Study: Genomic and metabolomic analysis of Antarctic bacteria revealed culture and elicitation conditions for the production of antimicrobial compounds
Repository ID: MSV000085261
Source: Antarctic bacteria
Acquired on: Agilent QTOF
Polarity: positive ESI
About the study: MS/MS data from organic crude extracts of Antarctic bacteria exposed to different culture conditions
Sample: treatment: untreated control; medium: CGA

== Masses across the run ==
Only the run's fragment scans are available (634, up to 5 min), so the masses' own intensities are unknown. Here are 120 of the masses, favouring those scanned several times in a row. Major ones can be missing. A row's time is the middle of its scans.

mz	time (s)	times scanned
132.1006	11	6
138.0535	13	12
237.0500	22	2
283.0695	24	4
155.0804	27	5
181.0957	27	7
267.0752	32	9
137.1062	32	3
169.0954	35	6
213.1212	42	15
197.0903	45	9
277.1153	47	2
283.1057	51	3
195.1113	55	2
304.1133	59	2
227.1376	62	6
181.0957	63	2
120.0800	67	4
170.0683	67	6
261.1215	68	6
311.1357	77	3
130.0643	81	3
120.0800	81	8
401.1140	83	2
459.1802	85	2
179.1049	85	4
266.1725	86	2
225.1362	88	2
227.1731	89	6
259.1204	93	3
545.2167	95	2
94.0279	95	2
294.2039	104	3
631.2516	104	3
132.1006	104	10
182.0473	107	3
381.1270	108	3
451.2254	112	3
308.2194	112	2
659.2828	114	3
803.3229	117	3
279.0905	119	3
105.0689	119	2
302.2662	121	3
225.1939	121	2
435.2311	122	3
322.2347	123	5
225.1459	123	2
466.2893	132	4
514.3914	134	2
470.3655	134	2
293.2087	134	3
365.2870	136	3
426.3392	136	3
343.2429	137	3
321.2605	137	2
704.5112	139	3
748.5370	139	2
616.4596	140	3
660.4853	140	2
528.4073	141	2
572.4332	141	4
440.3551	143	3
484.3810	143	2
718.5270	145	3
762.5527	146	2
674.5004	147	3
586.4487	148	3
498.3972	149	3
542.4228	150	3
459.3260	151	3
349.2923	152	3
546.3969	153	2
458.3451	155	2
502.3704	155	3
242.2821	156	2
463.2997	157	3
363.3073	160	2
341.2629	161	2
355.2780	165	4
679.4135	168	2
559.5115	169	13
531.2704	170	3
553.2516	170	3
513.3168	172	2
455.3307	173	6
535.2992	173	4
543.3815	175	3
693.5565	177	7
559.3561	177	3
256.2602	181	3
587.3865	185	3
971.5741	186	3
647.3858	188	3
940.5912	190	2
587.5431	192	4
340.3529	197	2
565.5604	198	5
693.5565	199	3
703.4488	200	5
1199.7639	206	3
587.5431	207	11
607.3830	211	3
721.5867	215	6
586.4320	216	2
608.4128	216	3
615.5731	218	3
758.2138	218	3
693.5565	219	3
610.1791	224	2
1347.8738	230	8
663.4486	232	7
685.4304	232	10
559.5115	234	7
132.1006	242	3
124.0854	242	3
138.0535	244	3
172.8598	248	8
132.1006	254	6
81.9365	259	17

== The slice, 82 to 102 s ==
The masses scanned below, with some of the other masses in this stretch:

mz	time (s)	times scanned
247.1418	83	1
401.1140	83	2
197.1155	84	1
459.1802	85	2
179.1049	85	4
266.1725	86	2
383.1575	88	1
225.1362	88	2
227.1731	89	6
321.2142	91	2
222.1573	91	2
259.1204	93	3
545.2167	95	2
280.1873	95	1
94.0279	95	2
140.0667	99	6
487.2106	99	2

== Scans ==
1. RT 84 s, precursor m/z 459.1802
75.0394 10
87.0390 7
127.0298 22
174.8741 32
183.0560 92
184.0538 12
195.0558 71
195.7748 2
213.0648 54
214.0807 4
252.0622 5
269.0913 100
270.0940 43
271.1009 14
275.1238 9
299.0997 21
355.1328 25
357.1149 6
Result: Composition C19H32NaO11+; not identified further. A better scan would help confirm this. Much of the strong signal is not assigned to this ion.

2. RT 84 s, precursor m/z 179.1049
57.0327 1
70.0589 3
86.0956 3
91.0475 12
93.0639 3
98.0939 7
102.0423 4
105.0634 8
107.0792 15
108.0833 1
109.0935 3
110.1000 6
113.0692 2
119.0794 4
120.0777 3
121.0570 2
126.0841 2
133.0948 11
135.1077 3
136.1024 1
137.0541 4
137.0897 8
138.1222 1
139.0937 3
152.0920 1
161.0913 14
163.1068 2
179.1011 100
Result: Low-mass fragments fit 86.0956 C5H12N+, 57.0327 C3H5O+. Possible markers: 86.0956 (leucine or isoleucine immonium).

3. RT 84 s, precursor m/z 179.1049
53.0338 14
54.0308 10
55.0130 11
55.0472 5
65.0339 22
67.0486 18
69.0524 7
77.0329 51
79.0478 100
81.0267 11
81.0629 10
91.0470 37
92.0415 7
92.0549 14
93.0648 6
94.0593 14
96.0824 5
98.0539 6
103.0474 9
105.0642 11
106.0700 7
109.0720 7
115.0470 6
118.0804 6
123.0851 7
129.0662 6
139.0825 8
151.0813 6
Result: Composition C11H15O2+; not identified further. A better scan would help confirm this. Much of the strong signal is not assigned to this ion.

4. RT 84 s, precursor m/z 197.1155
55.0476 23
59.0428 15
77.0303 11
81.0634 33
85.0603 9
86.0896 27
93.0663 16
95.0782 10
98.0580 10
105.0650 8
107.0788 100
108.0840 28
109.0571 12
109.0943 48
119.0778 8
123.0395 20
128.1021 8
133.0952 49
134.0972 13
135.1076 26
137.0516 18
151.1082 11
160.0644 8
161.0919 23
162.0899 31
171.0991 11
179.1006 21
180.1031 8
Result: Tentative composition C11H17O3+. This ion alone may not settle the call. Much of the strong signal is not assigned to this ion.

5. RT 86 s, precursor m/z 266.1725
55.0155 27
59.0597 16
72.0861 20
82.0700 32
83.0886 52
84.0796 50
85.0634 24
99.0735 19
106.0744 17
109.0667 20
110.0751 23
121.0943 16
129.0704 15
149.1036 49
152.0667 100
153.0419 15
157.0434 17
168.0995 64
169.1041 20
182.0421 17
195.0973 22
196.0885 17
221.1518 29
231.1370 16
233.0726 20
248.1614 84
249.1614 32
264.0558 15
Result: Mass differences fit H2O to 248.1614, H2O + NH3 to 231.1370, CH3NO to 221.1518. Low-mass fragments fit 84.0796 C5H10N+, 59.0597 C2H7N2+. Possible markers: 84.0796 (lysine or pipecolate immonium).

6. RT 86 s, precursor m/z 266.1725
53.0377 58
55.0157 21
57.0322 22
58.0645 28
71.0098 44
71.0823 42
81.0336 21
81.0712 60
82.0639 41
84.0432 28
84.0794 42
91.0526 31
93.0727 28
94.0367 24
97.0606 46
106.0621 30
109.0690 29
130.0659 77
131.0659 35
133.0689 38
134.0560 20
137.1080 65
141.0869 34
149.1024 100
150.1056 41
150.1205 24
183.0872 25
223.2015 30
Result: Tentative composition C15H24NO3+. A better scan would help confirm this. Much of the strong signal is not assigned to this ion.

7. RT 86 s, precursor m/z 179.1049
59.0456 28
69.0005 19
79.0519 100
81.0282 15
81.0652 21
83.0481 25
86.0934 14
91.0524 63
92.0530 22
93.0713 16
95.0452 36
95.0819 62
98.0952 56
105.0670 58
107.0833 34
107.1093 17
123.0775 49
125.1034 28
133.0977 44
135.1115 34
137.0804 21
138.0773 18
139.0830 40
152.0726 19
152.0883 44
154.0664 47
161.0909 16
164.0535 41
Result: Tentative composition C11H15O2+. Much of the strong signal is not assigned to this ion.

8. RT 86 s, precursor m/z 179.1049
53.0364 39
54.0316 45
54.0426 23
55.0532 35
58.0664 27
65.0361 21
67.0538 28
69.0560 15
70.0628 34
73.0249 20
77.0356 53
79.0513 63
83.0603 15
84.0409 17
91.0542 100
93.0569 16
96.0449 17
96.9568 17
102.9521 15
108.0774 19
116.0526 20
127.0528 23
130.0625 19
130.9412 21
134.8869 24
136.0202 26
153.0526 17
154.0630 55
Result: Composition C11H15O2+; not identified further. A better scan would help confirm this. Much of the strong signal is not assigned to this ion.

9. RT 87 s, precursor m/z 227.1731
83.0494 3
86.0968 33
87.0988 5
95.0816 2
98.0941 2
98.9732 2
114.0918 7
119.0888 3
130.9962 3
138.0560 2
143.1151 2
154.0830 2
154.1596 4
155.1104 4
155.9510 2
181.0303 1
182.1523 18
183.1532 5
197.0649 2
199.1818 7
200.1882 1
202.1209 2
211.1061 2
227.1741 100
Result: Composition C12H23N2O2+; not identified further. Class: Carboxylic acids and derivatives. A better scan would help confirm this.
Peaks:
  83.0494 C5H7O+
  86.0968 C5H12N+
  114.0918 C6H12NO+
  154.1596 C10H20N+ (C2H3NO2 lost)
  182.1523 C11H20NO+ (CH3NO lost)
  199.1818 C11H23N2O+ (CO lost)
  227.1741 C12H23N2O2+ precursor
Ranked candidates:
  Leucylleucine, CC(C)CC(N)C(=O)NC(CC(C)C)C(=O)O as [M+H-H2O]+: 21%
  Cyclo(L-leucyl-leucyl), CC(C)CC1NC(=O)C(CC(C)C)NC1=O as [M+H]+: 5%
  Cyclo-(Leu-Ile), CCC(C)C1N=C(O)C(CC(C)C)N=C1O as [M+H]+: 5%
  something else: 69%

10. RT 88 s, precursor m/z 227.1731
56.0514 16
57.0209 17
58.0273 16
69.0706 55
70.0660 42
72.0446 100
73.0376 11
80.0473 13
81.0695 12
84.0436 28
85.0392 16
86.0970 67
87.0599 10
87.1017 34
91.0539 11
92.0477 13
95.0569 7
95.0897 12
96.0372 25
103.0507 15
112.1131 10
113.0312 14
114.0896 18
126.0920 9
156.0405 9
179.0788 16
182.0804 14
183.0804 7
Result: Likely formula C12H22N2O2 ([M+H]+, ion C12H23N2O2+).
Peaks:
  58.0273 C2H4NO+
  69.0706 C5H9+
  70.0660 C4H8N+
  72.0446 C3H6NO+
  81.0695 C6H9+
  84.0436 C4H6NO+
  85.0392 C3H5N2O+
  86.0970 C5H12N+
  91.0539 C7H7+
  92.0477 C6H6N+
  103.0507 C3H7N2O2+
  112.1131 C7H14N+
  114.0896 C6H12NO+
  126.0920 C7H12NO+

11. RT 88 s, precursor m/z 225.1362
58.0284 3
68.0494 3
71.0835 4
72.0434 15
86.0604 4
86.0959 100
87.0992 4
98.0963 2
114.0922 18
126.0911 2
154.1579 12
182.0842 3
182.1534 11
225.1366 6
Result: Likely formula C15H16N2 ([M+H]+, ion C15H17N2+). A better scan would help confirm this.
Peaks:
  86.0959 C5H12N+
  225.1366 C15H17N2+ precursor

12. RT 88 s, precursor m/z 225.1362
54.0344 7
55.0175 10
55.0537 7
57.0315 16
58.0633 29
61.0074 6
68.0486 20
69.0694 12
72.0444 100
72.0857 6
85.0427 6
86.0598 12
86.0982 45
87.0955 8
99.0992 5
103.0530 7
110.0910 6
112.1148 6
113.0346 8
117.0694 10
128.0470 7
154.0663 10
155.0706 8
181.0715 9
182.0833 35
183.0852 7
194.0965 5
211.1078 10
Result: Composition C15H17N2+; not identified further. A better scan would help confirm this. Much of the strong signal is not assigned to this ion.

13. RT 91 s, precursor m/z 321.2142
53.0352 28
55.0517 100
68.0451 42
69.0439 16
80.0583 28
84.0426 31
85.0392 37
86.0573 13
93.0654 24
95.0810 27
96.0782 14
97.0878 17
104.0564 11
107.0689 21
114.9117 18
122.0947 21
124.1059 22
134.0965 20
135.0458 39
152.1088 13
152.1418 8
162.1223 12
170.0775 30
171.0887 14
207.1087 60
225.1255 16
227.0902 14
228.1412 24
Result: Low-mass fragments fit 162.1223 C6H16N3O2+, 134.0965 C9H12N+, 107.0689 C4H11O3+, 85.0392 C3H5N2O+, 69.0439 C3H5N2+.

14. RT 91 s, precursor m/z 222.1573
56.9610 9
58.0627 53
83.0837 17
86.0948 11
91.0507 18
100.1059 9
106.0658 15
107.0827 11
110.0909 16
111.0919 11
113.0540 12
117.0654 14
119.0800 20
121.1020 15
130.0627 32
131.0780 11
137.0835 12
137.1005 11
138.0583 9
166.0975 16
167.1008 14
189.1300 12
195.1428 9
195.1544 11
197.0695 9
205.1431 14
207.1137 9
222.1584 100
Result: Low-mass fragments fit 111.0919 C6H11N2+, 86.0948 C5H12N+, 83.0837 C6H11+. Possible markers: 86.0948 (leucine or isoleucine immonium).

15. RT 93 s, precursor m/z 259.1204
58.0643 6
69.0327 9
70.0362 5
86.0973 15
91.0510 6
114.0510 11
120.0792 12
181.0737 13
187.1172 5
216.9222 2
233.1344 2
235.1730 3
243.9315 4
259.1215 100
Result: Composition C18H15N2+; not identified further. A better scan would help confirm this.

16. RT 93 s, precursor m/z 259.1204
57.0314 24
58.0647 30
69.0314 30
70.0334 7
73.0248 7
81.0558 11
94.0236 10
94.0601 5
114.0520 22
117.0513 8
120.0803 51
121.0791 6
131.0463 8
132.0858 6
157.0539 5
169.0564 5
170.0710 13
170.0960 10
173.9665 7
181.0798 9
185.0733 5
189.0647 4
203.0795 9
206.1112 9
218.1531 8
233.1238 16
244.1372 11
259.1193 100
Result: Tentative composition C18H15N2+. A better scan would help confirm this.

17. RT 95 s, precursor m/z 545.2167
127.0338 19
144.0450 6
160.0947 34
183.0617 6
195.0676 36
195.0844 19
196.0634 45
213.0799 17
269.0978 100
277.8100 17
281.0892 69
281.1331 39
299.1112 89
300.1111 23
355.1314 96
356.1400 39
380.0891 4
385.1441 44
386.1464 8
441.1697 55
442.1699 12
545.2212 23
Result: Likely formula C23H38O13 ([M+Na]+, ion C23H38NaO13+). A better scan would help confirm this.
Peaks:
  183.0617 C7H12NaO4+
  195.0844 C7H15O6+
  545.2212 C23H38NaO13+ precursor

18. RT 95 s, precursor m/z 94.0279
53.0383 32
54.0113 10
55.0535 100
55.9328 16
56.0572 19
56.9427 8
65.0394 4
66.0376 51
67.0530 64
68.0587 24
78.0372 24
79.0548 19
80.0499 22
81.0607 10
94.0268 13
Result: Tentative composition C5H4NO+. A better scan would help confirm this. Much of the strong signal is not assigned to this ion.

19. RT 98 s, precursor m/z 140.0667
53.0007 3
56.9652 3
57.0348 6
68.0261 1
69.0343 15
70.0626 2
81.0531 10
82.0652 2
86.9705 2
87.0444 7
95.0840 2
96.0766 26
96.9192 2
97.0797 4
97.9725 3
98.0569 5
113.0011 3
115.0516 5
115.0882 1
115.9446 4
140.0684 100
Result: Tentative composition C5H11NNaO2+. A better scan would help confirm this.
Peaks:
  57.0348 C3H5O+ (C2H6NNaO lost)
  69.0343 C4H5O+
  82.0652 C5H8N+
  87.0444 C4H7O2+ (CH4NNa lost)
  96.0766 C4H11NNa+ (CO2 lost)
  98.0569 C3H9NNaO+ (C2H2O lost)
  140.0684 C5H11NNaO2+ precursor

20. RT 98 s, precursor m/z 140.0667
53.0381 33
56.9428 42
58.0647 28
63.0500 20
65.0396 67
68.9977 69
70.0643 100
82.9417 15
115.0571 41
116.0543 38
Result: Likely formula C5H11NO2 ([M+Na]+, ion C5H11NNaO2+). A better scan would help confirm this.
Peaks:
  53.0381 C4H5+
  58.0647 C3H8N+ (C2H3NaO2 lost)
  65.0396 C5H5+
  70.0643 C4H8N+ (CH3NaO2 lost)

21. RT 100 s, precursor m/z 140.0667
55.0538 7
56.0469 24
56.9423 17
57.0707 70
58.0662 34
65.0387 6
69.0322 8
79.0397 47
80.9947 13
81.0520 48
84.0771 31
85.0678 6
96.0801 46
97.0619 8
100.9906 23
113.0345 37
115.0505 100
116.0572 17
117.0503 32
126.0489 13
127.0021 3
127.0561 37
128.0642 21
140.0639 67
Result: Low-mass fragments fit 65.0387 C5H5+, 55.0538 C4H7+.

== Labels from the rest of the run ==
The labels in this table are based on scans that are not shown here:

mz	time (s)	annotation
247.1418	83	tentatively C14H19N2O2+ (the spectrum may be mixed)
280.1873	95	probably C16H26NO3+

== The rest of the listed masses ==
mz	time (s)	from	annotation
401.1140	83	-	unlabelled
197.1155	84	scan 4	tentatively C11H17O3+ (the spectrum may be mixed)
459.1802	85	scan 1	probably C19H32NaO11+ (the spectrum may be mixed)
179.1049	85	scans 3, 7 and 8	probably C11H15O2+ (the spectrum may be mixed)
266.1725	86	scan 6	tentatively C15H24NO3+ (the spectrum may be mixed)
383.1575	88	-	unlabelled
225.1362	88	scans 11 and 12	probably C15H16N2 [M+H]+
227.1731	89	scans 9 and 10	probably C12H22N2O2 [M+H]+
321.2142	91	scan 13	unlabelled
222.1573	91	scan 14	unlabelled
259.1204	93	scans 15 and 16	probably C18H15N2+
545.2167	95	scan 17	probably C23H38O13 [M+Na]+
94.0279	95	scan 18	tentatively C5H4NO+ (the spectrum may be mixed)
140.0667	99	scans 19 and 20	probably C5H11NO2 [M+Na]+
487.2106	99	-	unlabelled